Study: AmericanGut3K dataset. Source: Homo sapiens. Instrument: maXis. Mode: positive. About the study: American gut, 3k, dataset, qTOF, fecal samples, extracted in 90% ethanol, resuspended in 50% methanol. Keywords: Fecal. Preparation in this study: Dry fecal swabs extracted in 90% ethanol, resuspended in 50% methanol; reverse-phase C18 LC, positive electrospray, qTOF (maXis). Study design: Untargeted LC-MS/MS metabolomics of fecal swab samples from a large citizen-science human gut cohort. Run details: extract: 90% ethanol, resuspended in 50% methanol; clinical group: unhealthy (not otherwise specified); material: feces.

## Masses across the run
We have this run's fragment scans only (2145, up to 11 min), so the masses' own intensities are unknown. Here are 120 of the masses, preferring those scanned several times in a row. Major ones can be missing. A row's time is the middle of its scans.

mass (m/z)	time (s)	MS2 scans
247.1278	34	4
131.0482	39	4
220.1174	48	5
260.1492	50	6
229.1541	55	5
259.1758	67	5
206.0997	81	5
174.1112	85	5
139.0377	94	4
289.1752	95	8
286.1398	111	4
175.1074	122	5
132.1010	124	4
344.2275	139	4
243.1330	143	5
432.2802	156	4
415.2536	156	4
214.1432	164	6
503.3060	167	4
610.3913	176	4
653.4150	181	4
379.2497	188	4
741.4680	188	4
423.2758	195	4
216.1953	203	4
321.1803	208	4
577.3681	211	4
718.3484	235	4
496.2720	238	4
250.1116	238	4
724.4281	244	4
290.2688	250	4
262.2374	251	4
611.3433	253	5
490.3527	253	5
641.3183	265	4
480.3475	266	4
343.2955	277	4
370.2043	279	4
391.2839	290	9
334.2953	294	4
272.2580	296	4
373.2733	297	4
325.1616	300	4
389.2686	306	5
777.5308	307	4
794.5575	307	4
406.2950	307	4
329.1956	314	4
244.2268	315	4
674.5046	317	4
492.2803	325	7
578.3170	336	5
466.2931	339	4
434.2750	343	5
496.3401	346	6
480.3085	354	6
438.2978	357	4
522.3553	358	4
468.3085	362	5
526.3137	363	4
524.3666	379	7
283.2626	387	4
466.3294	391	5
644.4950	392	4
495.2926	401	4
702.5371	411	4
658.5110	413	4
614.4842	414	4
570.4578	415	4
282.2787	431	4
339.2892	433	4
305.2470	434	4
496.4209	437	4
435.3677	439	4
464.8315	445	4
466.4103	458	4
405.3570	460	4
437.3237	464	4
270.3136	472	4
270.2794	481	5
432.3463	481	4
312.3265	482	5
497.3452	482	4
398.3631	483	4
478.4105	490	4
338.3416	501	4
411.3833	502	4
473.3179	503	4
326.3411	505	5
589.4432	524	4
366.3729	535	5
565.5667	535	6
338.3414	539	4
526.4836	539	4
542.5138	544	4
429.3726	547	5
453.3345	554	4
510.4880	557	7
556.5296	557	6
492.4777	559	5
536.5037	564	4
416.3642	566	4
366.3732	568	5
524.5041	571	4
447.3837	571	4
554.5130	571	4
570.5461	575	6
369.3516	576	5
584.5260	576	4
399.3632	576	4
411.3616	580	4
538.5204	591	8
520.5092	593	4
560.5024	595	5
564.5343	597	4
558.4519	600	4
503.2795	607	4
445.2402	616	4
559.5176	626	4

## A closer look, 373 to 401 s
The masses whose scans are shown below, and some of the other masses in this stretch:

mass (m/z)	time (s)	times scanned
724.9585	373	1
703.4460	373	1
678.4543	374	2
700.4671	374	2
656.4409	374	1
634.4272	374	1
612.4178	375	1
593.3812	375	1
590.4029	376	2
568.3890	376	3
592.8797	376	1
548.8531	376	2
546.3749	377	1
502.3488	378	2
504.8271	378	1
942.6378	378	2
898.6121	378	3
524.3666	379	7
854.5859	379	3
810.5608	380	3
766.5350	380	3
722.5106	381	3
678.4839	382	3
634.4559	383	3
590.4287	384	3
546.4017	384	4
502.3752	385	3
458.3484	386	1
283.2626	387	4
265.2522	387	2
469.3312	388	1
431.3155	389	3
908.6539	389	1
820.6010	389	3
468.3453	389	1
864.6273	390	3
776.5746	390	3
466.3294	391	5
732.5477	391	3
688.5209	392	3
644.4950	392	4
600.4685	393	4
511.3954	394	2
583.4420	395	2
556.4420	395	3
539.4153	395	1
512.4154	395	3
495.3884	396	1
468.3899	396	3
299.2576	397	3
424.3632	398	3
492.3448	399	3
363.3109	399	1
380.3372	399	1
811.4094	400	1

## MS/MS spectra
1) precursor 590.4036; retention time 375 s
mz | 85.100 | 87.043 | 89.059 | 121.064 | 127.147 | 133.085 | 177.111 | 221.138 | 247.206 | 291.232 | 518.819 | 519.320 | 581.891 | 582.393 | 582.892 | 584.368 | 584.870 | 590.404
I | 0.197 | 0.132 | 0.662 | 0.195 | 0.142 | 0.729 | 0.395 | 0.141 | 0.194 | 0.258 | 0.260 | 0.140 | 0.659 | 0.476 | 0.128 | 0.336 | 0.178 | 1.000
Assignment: By mass alone: 127.147 C9H19+, 89.059 C4H9O2+, 87.043 C4H7O2+, 85.100 C6H13+. No formula scored well. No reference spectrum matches.

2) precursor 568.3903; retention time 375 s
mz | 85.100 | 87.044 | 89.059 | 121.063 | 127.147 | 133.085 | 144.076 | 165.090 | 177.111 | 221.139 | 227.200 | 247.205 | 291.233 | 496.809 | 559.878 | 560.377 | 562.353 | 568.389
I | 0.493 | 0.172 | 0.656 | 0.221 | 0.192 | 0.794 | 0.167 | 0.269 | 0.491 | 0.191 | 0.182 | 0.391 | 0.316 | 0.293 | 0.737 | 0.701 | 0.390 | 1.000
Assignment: By mass alone: 127.147 C9H19+, 89.059 C4H9O2+, 87.044 C4H7O2+, 85.100 C6H13+. No formula scored well. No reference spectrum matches.

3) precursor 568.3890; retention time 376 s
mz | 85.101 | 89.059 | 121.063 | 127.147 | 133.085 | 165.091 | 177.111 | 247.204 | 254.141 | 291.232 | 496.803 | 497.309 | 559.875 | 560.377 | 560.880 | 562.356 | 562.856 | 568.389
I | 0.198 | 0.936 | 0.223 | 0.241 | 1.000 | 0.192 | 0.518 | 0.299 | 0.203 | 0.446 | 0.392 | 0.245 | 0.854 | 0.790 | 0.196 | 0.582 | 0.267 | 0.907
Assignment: By mass alone: 127.147 C9H19+, 89.059 C4H9O2+, 85.101 C6H13+. No formula scored well. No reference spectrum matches.

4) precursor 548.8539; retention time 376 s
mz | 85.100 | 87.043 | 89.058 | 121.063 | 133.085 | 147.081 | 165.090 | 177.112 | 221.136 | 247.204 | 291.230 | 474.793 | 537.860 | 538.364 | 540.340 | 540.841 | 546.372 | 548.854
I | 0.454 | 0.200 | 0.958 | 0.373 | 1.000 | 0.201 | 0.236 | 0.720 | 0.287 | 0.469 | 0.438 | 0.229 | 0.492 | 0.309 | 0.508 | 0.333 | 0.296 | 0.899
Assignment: By mass alone: 89.058 C4H9O2+, 87.043 C4H7O2+, 85.100 C6H13+. No formula scored well. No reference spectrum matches.

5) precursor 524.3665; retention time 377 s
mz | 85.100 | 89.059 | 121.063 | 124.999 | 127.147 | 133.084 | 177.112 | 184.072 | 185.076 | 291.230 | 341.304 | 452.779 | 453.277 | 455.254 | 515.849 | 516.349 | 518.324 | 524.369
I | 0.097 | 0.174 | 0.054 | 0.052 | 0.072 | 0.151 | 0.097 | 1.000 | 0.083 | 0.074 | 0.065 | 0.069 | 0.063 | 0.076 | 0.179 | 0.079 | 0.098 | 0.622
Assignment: Composition C26H55NO7P+; not identified further. This scan alone may not settle the call.
Fragment ions: m/z 524.369 precursor | m/z 341.304 C21H41O3+ | m/z 184.072 C5H15NO4P+ | m/z 127.147 C9H19+ | m/z 124.999 C2H6O4P+ | m/z 121.063 C8H9O+ | m/z 85.100 C6H13+

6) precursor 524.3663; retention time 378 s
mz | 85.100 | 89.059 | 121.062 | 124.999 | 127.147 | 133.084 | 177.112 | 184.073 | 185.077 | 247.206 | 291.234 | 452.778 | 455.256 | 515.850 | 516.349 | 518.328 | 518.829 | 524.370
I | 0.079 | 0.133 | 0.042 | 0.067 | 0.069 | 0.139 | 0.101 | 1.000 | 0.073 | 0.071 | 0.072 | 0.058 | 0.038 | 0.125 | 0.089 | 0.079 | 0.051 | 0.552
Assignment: Composition C26H55NO7P+; not identified further. This scan alone may not settle the call.
Fragment ions: m/z 524.370 precursor | m/z 184.073 C5H15NO4P+ | m/z 127.147 C9H19+ | m/z 124.999 C2H6O4P+ | m/z 85.100 C6H13+

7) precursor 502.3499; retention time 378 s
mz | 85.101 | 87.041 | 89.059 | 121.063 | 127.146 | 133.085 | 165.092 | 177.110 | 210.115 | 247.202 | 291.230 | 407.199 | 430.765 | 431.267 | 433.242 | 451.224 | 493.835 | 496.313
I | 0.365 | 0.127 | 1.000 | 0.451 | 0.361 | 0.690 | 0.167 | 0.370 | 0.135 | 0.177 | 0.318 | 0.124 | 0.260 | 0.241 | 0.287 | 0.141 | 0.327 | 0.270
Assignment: Best ion formula, uncertain: C30H48NO5+. This scan alone may not settle the call.
Fragment ions: m/z 431.267 C25H37NO5+• | m/z 291.230 C19H31O2+ | m/z 127.146 C9H19+ | m/z 121.063 C8H9O+ | m/z 85.101 C6H13+

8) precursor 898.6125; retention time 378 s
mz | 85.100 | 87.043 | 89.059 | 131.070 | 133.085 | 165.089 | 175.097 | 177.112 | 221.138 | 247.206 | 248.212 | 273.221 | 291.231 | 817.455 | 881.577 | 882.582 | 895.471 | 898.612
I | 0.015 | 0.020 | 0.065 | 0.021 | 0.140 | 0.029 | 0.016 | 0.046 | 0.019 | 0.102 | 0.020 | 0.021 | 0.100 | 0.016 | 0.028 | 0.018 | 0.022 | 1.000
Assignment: [M+NH4]+ of C45H84O16; a weak lead is CCCCCCCCCc1ccc(OCCOCCOCCOCCOCCOCCOCCOCCOCCOCCOCCOCCOCCOCCOCCO)cc1 or something close to it.
Fragment ions: m/z 898.612 precursor | m/z 881.577 C45H85O16+ (NH3 lost) | m/z 291.231 C19H31O2+ | m/z 273.221 C19H29O+ | m/z 221.138 C10H21O5+ | m/z 177.112 C8H17O4+ | m/z 175.097 C11H13NO+• | m/z 165.089 C10H13O2+ | m/z 133.085 C6H13O3+ | m/z 131.070 C6H11O3+ | m/z 89.059 C4H9O2+ | m/z 87.043 C4H7O2+ | m/z 85.100 C6H13+
Chance of each structure for C45H84O16 [M+NH4]+: CCCCCCCCCc1ccc(OCCOCCOCCOCCOCCOCCOCCOCCOCCOCCOCCOCCOCCOCCOCCO)cc1 (0.39) | CCC(C)CCC(CC)c1ccc(OCCOCCOCCOCCOCCOCCOCCOCCOCCOCCOCCOCCOCCOCCOCCO)cc1 (0.04) | other (0.57)

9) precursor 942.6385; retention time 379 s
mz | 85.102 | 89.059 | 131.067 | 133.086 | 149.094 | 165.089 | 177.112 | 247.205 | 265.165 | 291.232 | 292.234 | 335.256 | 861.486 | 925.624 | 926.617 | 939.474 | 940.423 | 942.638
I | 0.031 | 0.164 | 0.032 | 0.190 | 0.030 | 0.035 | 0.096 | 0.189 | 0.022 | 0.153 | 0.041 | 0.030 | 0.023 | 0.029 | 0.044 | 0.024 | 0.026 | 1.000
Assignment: By mass alone: 133.086 C6H13O3+, 89.059 C4H9O2+. No formula scored well. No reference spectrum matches.

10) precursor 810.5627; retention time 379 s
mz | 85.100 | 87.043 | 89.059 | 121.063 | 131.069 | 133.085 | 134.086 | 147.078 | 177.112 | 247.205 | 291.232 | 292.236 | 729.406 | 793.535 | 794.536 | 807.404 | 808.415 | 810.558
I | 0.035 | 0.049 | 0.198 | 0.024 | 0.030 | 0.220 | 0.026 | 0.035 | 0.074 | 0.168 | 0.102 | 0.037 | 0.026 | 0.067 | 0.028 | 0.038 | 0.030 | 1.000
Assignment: Tentatively CCCCCCCCCc1ccc(OCCOCCOCCOCCOCCOCCOCCOCCOCCOCCOCCOCCOCCO)cc1 (C41H76O14, [M+NH4]+). This scan alone may not settle the call.
Fragment ions: m/z 810.558 precursor | m/z 291.232 C19H31O2+ | m/z 247.205 C17H27O+ | m/z 177.112 C8H17O4+ | m/z 133.085 C6H13O3+ | m/z 131.069 C6H11O3+ | m/z 121.063 C8H9O+ | m/z 89.059 C4H9O2+ | m/z 87.043 C4H7O2+ | m/z 85.100 C6H13+
Chance of each structure for C41H76O14 [M+NH4]+: CCCCCCCCCc1ccc(OCCOCCOCCOCCOCCOCCOCCOCCOCCOCCOCCOCCOCCO)cc1 (0.58) | other (0.42)

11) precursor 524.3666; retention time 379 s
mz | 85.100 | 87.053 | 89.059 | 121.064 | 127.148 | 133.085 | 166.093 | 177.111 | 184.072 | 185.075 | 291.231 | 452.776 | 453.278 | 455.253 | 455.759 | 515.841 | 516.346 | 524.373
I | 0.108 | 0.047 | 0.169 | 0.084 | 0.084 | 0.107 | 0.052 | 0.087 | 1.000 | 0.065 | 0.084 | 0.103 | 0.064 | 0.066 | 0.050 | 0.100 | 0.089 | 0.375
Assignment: Composition C26H55NO7P+; not identified further. This scan alone may not settle the call.
Fragment ions: m/z 524.373 precursor | m/z 184.072 C5H15NO4P+ | m/z 127.148 C9H19+ | m/z 121.064 C8H9O+ | m/z 85.100 C6H13+

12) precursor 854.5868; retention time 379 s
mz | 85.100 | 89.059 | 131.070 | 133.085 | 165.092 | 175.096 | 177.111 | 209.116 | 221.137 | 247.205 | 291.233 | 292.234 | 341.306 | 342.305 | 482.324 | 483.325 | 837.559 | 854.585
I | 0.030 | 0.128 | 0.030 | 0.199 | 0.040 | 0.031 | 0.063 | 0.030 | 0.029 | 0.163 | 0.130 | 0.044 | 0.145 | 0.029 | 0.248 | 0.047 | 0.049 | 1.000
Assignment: Mass differences fit NH3 to 837.559. By mass alone: 131.070 C6H11O3+, 89.059 C4H9O2+, 85.100 C6H13+. No formula scored well. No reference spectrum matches.

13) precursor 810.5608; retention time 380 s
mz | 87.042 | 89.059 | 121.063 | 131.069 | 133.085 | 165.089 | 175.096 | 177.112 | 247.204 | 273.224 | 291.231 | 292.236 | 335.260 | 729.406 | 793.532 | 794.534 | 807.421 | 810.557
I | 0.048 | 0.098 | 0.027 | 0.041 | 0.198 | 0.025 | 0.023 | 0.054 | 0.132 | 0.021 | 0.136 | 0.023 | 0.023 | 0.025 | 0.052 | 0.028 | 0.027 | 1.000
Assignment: Tentatively CCCCCCCCCc1ccc(OCCOCCOCCOCCOCCOCCOCCOCCOCCOCCOCCOCCOCCO)cc1 (C41H76O14, [M+NH4]+). This scan alone may not settle the call.
Fragment ions: m/z 810.557 precursor | m/z 793.532 C41H77O14+ (NH3 lost) | m/z 335.260 C24H33N+• | m/z 291.231 C19H31O2+ | m/z 247.204 C17H27O+ | m/z 177.112 C8H17O4+ | m/z 175.096 C8H15O4+ | m/z 165.089 C10H13O2+ | m/z 133.085 C6H13O3+ | m/z 131.069 C6H11O3+ | m/z 121.063 C8H9O+ | m/z 89.059 C4H9O2+
Chance of each structure for C41H76O14 [M+NH4]+: CCCCCCCCCc1ccc(OCCOCCOCCOCCOCCOCCOCCOCCOCCOCCOCCOCCOCCO)cc1 (0.61) | other (0.39)

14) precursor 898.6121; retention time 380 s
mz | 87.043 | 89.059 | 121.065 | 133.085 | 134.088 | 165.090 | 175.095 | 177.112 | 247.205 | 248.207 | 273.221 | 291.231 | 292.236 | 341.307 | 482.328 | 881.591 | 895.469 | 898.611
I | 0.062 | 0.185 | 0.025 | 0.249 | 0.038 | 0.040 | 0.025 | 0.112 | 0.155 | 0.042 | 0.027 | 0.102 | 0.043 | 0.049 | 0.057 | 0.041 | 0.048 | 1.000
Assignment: Best ion formula, uncertain: C45H88NO16+.
Fragment ions: m/z 898.611 precursor | m/z 482.328 C23H48NO9+ | m/z 341.307 C24H39N+• | m/z 291.231 C19H31O2+ | m/z 273.221 C19H29O+ | m/z 247.205 C17H27O+ | m/z 177.112 C8H17O4+ | m/z 175.095 C8H15O4+ | m/z 165.090 C10H13O2+ | m/z 133.085 C6H13O3+ | m/z 121.065 C8H9O+ | m/z 89.059 C4H9O2+ | m/z 87.043 C4H7O2+

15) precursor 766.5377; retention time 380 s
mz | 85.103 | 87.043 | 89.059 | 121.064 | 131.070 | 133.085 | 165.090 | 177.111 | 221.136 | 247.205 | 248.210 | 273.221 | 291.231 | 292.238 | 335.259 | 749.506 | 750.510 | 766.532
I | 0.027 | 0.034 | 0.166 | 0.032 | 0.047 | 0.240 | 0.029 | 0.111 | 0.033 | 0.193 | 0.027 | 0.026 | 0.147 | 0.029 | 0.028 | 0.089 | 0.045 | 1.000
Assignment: Best ion formula, uncertain: C39H76NO13+.
Fragment ions: m/z 766.532 precursor | m/z 335.259 C24H33N+• | m/z 292.238 C19H32O2+• | m/z 291.231 C19H31O2+ | m/z 273.221 C19H29O+ | m/z 247.205 C17H27O+ | m/z 221.136 C10H21O5+ | m/z 177.111 C8H17O4+ | m/z 165.090 C10H13O2+ | m/z 133.085 C6H13O3+ | m/z 131.070 C6H11O3+ | m/z 121.064 C8H9O+ | m/z 89.059 C4H9O2+ | m/z 87.043 C4H7O2+
Chance of each structure for C39H72O13 [M+NH4]+: CCCCCCCCCc1ccc(OCCOCCOCCOCCOCCOCCOCCOCCOCCOCCOCCOCCO)cc1 (0.48) | other (0.52)

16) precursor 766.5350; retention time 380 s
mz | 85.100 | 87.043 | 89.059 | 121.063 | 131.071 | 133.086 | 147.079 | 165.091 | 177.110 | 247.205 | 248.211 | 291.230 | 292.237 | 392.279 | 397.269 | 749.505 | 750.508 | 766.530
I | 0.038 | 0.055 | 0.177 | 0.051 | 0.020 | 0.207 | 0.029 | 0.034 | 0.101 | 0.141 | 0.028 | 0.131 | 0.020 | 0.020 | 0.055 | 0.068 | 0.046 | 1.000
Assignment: Best ion formula, uncertain: C39H76NO13+.
Fragment ions: m/z 766.530 precursor | m/z 749.505 C39H73O13+ (NH3 lost) | m/z 397.269 C26H37O3+ | m/z 392.279 C23H38NO4+ | m/z 291.230 C19H31O2+ | m/z 247.205 C17H27O+ | m/z 177.110 C8H17O4+ | m/z 165.091 C10H13O2+ | m/z 147.079 C10H11O+ | m/z 133.086 C6H13O3+ | m/z 121.063 C8H9O+ | m/z 89.059 C4H9O2+ | m/z 87.043 C4H7O2+ | m/z 85.100 C6H13+
Chance of each structure for C39H72O13 [M+NH4]+: CCCCCCCCCc1ccc(OCCOCCOCCOCCOCCOCCOCCOCCOCCOCCOCCOCCO)cc1 (0.48) | other (0.52)

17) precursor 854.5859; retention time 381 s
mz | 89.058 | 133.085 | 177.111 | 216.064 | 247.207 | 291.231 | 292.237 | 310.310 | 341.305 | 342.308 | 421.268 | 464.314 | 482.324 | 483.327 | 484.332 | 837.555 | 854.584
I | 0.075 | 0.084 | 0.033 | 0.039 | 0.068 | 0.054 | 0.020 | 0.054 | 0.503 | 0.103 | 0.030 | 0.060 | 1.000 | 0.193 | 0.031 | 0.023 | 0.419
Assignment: Best ion formula, uncertain: C43H84NO15+. This scan alone may not settle the call.

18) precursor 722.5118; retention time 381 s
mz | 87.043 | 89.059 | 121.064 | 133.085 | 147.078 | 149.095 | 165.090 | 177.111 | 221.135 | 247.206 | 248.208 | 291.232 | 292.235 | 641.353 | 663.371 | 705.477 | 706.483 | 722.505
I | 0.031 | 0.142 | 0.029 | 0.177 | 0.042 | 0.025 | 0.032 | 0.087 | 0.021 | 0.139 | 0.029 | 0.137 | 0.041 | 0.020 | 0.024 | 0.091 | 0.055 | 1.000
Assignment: Best ion formula, uncertain: C41H73NO7P+. This spectrum alone may not be enough to confirm it.
Fragment ions: m/z 722.505 precursor | m/z 705.477 C41H70O7P+ (NH3 lost) | m/z 291.232 C19H31O2+ | m/z 165.090 C10H13O2+ | m/z 149.095 C10H13O+ | m/z 147.078 C10H11O+ | m/z 121.064 C8H9O+ | m/z 87.043 C4H7O2+

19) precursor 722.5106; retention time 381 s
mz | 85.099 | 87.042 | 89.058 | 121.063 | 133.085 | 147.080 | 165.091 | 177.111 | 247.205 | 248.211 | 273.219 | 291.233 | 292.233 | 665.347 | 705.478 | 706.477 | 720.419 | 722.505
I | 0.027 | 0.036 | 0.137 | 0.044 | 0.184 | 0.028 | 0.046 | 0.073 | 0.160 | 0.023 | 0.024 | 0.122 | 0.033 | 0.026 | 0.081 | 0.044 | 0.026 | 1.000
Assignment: Tentatively CCCCCCCCCc1ccc(OCCOCCOCCOCCOCCOCCOCCOCCOCCOCCOCCO)cc1 (C37H68O12, [M+NH4]+).
Fragment ions: m/z 722.505 precursor | m/z 705.478 C37H69O12+ (NH3 lost) | m/z 273.219 C19H29O+ | m/z 247.205 C17H27O+ | m/z 177.111 C8H17O4+ | m/z 147.080 C10H11O+ | m/z 133.085 C6H13O3+ | m/z 121.063 C8H9O+ | m/z 89.058 C4H9O2+
Chance of each structure for C37H68O12 [M+NH4]+: CCCCCCCCCc1ccc(OCCOCCOCCOCCOCCOCCOCCOCCOCCOCCOCCO)cc1 (0.65) | other (0.35)

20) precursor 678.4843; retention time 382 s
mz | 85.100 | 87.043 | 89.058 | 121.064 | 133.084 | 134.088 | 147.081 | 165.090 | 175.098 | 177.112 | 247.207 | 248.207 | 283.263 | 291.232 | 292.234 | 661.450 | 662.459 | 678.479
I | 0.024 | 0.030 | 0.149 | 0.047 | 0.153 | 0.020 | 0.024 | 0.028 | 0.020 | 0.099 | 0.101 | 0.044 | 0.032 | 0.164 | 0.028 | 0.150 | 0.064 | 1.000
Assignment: [M+NH4]+ of C35H64O11; a weak lead is CCCCCCCCCc1ccc(OCCOCCOCCOCCOCCOCCOCCOCCOCCOCCO)cc1 or something close to it.
Fragment ions: m/z 678.479 precursor | m/z 661.450 C35H65O11+ (NH3 lost) | m/z 291.232 C19H31O2+ | m/z 283.263 C18H35O2+ | m/z 177.112 C8H17O4+ | m/z 175.098 C11H13NO+• | m/z 165.090 C10H13O2+ | m/z 133.084 C6H13O3+ | m/z 121.064 C8H9O+ | m/z 89.058 C4H9O2+ | m/z 87.043 C4H7O2+ | m/z 85.100 C6H13+
Chance of each structure for C35H64O11 [M+NH4]+: CCCCCCCCCc1ccc(OCCOCCOCCOCCOCCOCCOCCOCCOCCOCCO)cc1 (0.27) | CCCCCCC(C)(C)c1ccc(OCCOCCOCCOCCOCCOCCOCCOCCOCCOCCO)cc1 (0.16) | CC(C)CC(C)CC(C)c1ccc(OCCOCCOCCOCCOCCOCCOCCOCCOCCOCCO)cc1 (0.04) | other (0.53)

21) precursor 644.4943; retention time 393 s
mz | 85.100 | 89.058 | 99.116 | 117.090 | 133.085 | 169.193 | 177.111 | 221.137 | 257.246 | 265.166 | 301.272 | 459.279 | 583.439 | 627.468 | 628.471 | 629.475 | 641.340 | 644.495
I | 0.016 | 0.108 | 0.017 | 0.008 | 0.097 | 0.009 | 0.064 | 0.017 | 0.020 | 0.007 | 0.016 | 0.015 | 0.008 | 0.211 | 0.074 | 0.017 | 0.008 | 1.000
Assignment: [M+NH4]+ of C32H66O11; a weak lead is CCCCCCCCCCCCOCCOCCOCCOCCOCCOCCOCCOCCOCCOCCO or something close to it. Likely class: Organooxygen compounds.
Fragment ions: m/z 644.495 precursor | m/z 627.468 C32H67O11+ (NH3 lost) | m/z 459.279 C20H43O11+ | m/z 301.272 C18H37O3+ | m/z 257.246 C16H33O2+ | m/z 221.137 C10H21O5+ | m/z 177.111 C8H17O4+ | m/z 169.193 C12H25+ | m/z 133.085 C6H13O3+ | m/z 99.116 C7H15+ | m/z 89.058 C4H9O2+ | m/z 85.100 C6H13+

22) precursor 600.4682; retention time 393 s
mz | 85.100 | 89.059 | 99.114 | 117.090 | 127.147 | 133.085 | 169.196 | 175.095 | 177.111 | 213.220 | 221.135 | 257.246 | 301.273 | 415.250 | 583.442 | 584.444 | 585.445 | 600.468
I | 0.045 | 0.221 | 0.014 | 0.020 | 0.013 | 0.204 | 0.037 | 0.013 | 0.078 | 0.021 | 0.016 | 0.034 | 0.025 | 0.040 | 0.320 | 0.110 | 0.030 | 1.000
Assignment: [M+NH4]+ of C30H62O10; a weak lead is Polidocanol, CCCCCCCCCCCCOCCOCCOCCOCCOCCOCCOCCOCCOCCO or something close to it.
Fragment ions: m/z 600.468 precursor | m/z 415.250 C18H39O10+ | m/z 301.273 C18H37O3+ | m/z 257.246 C16H33O2+ | m/z 213.220 C14H29O+ | m/z 177.111 C8H17O4+ | m/z 175.095 C8H15O4+ | m/z 133.085 C6H13O3+ | m/z 117.090 C6H13O2+ | m/z 89.059 C4H9O2+ | m/z 85.100 C6H13+

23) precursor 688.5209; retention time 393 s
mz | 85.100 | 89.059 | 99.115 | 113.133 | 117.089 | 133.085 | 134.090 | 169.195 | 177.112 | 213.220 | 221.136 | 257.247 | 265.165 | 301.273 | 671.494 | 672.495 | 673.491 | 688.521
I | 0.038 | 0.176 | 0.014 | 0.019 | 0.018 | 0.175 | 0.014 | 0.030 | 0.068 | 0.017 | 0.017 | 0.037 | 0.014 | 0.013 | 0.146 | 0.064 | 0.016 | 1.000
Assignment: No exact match. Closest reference: Polidocanol, CCCCCCCCCCCCOCCOCCOCCOCCOCCOCCOCCOCCOCCO ([M+NH4]+ 600.4681), shifted by +88.0524 (+C4H8O2). So [M+NH4]+ of C34H70O12. The formula is firmer than the structure.
Fragment ions: m/z 688.521 precursor | m/z 671.494 C34H71O12+ (NH3 lost) | m/z 301.273 C18H37O3+ | m/z 265.165 C12H25O6+ | m/z 257.247 C16H33O2+ | m/z 221.136 C10H21O5+ | m/z 213.220 C14H29O+ | m/z 177.112 C8H17O4+ | m/z 169.195 C12H25+ | m/z 133.085 C6H13O3+ | m/z 117.089 C6H13O2+ | m/z 113.133 C8H17+ | m/z 99.115 C7H15+ | m/z 89.059 C4H9O2+ | m/z 85.100 C6H13+

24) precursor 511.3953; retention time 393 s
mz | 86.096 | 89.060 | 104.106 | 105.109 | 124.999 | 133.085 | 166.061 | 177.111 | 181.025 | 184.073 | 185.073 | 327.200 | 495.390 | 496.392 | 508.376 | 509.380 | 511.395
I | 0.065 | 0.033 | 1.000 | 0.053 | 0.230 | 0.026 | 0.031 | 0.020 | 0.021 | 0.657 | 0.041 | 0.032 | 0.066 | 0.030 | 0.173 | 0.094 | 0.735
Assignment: A weak lead: LPC O-18:0, C26H56NO6P, [M+H]+. What was isolated is the M+1 isotope of that ion.

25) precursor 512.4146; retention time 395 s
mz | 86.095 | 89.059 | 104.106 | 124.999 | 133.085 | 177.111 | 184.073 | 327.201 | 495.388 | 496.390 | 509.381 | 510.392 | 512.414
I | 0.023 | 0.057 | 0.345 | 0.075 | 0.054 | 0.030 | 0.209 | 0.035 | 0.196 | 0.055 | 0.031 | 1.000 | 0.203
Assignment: Best ion formula, uncertain: C26H58NO8+. This scan alone may not settle the call.

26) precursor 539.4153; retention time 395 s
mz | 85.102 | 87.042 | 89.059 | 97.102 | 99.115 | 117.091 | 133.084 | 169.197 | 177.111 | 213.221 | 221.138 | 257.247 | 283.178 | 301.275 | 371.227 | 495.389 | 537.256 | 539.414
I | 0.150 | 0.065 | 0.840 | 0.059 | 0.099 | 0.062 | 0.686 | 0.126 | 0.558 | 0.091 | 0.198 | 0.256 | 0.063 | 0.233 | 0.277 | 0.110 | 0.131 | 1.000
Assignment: Likely formula C28H58O9 ([M+H]+, ion C28H59O9+).
Fragment ions: m/z 539.414 precursor | m/z 495.389 C26H55O8+ (C2H4O lost) | m/z 371.227 C16H35O9+ | m/z 257.247 C16H33O2+ | m/z 221.138 C10H21O5+ | m/z 213.221 C14H29O+ | m/z 177.111 C8H17O4+ | m/z 133.084 C6H13O3+ | m/z 117.091 C6H13O2+ | m/z 99.115 C7H15+ | m/z 89.059 C4H9O2+ | m/z 85.102 C6H13+
Chance of each structure for C28H58O9 [M+H]+: Octaethylene glycol monododecyl ether, CCCCCCCCCCCCOCCOCCOCCOCCOCCOCCOCCOCCO (0.50) | other (0.50)

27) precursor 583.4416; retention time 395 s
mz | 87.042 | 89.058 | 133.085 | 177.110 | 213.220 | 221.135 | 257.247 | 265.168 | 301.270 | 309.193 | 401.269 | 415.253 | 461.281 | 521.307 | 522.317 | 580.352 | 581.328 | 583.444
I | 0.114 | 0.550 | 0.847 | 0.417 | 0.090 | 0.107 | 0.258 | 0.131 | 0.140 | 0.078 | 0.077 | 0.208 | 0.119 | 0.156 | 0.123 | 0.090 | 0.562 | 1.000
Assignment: Elutes with scan 22, and the two masses fit one molecule, C30H62O10, as [M+NH4]+ there and [M+H]+ here. Without that clue: By mass alone: 89.058 C4H9O2+. No formula scored well. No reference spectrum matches.

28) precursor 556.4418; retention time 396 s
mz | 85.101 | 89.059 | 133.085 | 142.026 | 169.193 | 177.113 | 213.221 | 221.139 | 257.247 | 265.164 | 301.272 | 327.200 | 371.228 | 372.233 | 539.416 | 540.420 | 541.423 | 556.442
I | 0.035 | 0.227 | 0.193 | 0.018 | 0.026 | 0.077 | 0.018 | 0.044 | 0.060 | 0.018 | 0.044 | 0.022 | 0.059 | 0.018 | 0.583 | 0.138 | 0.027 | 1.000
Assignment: Elutes with scan 26, and together they fit one molecule, C28H58O9, as [M+H]+ there and [M+NH4]+ here. [M+NH4]+ of C28H58O9; a weak lead is Octaethylene glycol monododecyl ether, CCCCCCCCCCCCOCCOCCOCCOCCOCCOCCOCCOCCO or something close to it.
Fragment ions: m/z 556.442 precursor | m/z 539.416 C28H59O9+ (NH3 lost) | m/z 301.272 C18H37O3+ | m/z 257.247 C16H33O2+ | m/z 177.113 C11H15NO+• | m/z 133.085 C6H13O3+ | m/z 89.059 C4H9O2+ | m/z 85.101 C6H13+

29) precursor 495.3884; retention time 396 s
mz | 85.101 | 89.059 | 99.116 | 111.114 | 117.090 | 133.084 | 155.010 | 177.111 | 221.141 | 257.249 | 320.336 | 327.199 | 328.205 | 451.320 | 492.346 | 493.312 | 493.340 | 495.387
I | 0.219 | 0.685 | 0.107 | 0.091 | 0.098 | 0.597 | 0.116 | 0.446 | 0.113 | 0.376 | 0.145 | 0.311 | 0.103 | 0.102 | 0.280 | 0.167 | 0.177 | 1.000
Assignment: Likely formula C26H54O8 ([M+H]+, ion C26H55O8+). This scan alone may not settle the call.
Fragment ions: m/z 495.387 precursor | m/z 327.199 C14H31O8+ | m/z 177.111 C8H17O4+ | m/z 133.084 C6H13O3+ | m/z 117.090 C6H13O2+ | m/z 99.116 C7H15+ | m/z 89.059 C4H9O2+ | m/z 85.101 C6H13+
Chance of each structure for C26H54O8 [M+H]+: Dodecylheptaglycol, CCCCCCCCCCCCOCCOCCOCCOCCOCCOCCOCCO (0.34) | CCCCCCCCCCCCC(O)COCCOCCOCCOCCOCCOCCO (0.06) | CCCCCCOCCOCCOCCOCCOCCOCCOCCOCCCCCC (0.03) | CCCCCCCC(CCCC)OCCOCCOCCOCCOCCOCCOCCO (0.03) | other (0.54)

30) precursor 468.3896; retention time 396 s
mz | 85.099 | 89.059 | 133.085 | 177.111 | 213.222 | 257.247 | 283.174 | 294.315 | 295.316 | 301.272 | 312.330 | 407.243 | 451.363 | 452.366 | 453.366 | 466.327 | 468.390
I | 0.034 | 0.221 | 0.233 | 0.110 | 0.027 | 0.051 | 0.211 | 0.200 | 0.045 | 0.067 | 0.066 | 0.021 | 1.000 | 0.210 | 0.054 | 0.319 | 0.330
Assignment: [M+NH4]+ of C24H50O7; a weak lead is Hexaethylene glycol monododecyl ether, CCCCCCCCCCCCOCCOCCOCCOCCOCCOCCO or something close to it.
Fragment ions: m/z 468.390 precursor | m/z 451.363 C24H51O7+ (NH3 lost) | m/z 283.174 C12H27O7+ | m/z 257.247 C16H33O2+

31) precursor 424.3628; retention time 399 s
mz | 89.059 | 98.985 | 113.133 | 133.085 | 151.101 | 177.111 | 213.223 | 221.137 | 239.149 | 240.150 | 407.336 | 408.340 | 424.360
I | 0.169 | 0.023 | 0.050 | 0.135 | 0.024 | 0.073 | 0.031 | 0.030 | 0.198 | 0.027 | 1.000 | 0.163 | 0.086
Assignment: [M+NH4]+ of C22H46O6; probably Laureth-5, CCCCCCCCCCCCOCCOCCOCCOCCOCCO or a near isomer.
Fragment ions: m/z 424.360 precursor | m/z 407.336 C22H47O6+ (NH3 lost) | m/z 239.149 C10H23O6+

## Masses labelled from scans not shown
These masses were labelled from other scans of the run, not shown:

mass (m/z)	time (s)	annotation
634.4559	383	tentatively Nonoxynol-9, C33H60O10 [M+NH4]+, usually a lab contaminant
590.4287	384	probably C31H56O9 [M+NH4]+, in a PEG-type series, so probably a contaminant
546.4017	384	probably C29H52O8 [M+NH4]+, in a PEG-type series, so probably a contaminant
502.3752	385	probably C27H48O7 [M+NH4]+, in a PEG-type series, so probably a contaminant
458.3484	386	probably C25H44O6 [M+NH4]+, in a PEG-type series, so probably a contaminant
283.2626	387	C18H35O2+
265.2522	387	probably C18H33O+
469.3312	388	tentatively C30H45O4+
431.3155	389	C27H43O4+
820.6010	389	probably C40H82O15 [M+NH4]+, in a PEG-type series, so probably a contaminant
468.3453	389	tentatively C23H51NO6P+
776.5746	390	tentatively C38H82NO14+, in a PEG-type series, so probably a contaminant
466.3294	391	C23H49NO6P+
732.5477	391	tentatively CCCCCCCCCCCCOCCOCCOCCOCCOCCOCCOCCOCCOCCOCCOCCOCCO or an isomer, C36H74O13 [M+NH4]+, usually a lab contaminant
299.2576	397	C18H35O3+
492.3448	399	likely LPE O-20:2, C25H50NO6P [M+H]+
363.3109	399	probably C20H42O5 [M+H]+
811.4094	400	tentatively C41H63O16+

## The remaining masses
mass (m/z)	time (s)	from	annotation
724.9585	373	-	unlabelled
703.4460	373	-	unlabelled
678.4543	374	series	probably an ethoxylated polymer, in a series 44.026 Da apart in neutral mass
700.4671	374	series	probably an ethoxylated polymer, in a series 44.026 Da apart in neutral mass
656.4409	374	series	probably an ethoxylated polymer, in a series 44.026 Da apart in neutral mass
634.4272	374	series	probably an ethoxylated polymer, in a series 44.026 Da apart in neutral mass
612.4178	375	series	probably an ethoxylated polymer, in a series 44.026 Da apart in neutral mass
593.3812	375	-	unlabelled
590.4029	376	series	probably an ethoxylated polymer, in a series 44.026 Da apart in neutral mass
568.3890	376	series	probably an ethoxylated polymer, in a series 44.026 Da apart in neutral mass
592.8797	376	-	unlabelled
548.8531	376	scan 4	unlabelled
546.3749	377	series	probably an ethoxylated polymer, in a series 44.026 Da apart in neutral mass
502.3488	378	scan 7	tentatively C30H48NO5+, in a PEG-type series, so probably a contaminant
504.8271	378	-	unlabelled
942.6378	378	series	probably an ethoxylated polymer, in a series 44.026 Da apart in neutral mass
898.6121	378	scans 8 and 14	tentatively CCCCCCCCCc1ccc(OCCOCCOCCOCCOCCOCCOCCOCCOCCOCCOCCOCCOCCOCCOCCO)cc1 or an isomer, C45H84O16 [M+NH4]+, usually a lab contaminant
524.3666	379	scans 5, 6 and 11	probably C26H55NO7P+, in a PEG-type series, so probably a contaminant
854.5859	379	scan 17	tentatively C43H84NO15+, in a PEG-type series, so probably a contaminant
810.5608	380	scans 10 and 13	tentatively CCCCCCCCCc1ccc(OCCOCCOCCOCCOCCOCCOCCOCCOCCOCCOCCOCCOCCO)cc1, C41H76O14 [M+NH4]+, usually a lab contaminant
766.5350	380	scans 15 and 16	tentatively C39H76NO13+, in a PEG-type series, so probably a contaminant
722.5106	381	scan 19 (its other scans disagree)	tentatively CCCCCCCCCc1ccc(OCCOCCOCCOCCOCCOCCOCCOCCOCCOCCOCCO)cc1, C37H68O12 [M+NH4]+, usually a lab contaminant
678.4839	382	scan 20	tentatively CCCCCCCCCc1ccc(OCCOCCOCCOCCOCCOCCOCCOCCOCCOCCO)cc1 or an isomer, C35H64O11 [M+NH4]+, usually a lab contaminant
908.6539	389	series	probably an ethoxylated polymer, in a series 44.026 Da apart in neutral mass
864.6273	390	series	probably an ethoxylated polymer, in a series 44.026 Da apart in neutral mass
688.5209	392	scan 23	probably C34H70O12 [M+NH4]+, in a PEG-type series, so probably a contaminant
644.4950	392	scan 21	tentatively CCCCCCCCCCCCOCCOCCOCCOCCOCCOCCOCCOCCOCCOCCO or an isomer, C32H66O11 [M+NH4]+, usually a lab contaminant
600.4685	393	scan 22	tentatively Polidocanol or an isomer, C30H62O10 [M+NH4]+, usually a lab contaminant
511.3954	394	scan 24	perhaps an isotope peak of C26H57NO6P+
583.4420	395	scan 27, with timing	probably [M+H]+ of the molecule that gives 600.4685 (tentatively Polidocanol or an isomer), usually a lab contaminant
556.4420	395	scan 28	tentatively Octaethylene glycol monododecyl ether or an isomer, C28H58O9 [M+NH4]+, usually a lab contaminant
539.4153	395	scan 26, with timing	probably [M+H]+ of the molecule that gives 556.4420 (tentatively Octaethylene glycol monododecyl ether or an isomer), usually a lab contaminant
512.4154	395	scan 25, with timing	probably [M+NH4]+ of the molecule that gives 495.3884 (C26H54O8)
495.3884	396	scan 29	probably C26H54O8 [M+H]+
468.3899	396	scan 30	tentatively Hexaethylene glycol monododecyl ether or an isomer, C24H50O7 [M+NH4]+, usually a lab contaminant
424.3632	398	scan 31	likely Laureth-5 or an isomer, C22H46O6 [M+NH4]+, usually a lab contaminant
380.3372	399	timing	probably [M+NH4]+ of the molecule that gives 363.3109 (C20H42O5)

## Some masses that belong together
- At 393 s, 2 masses probably come from one molecule, tentatively Polidocanol or an isomer (C30H62O10), usually a lab contaminant: 600.4685 [M+NH4]+ and 583.4420 [M+H]+.
- At 395 s, 2 masses probably come from one molecule, tentatively Octaethylene glycol monododecyl ether or an isomer (C28H58O9), usually a lab contaminant: 556.4420 [M+NH4]+ and 539.4153 [M+H]+.
- At 396 s, 2 masses probably come from one molecule, C26H54O8: 495.3884 [M+H]+ and 512.4154 [M+NH4]+.
- At 399 s, 2 masses probably come from one molecule, C20H42O5: 363.3109 [M+H]+ and 380.3372 [M+NH4]+.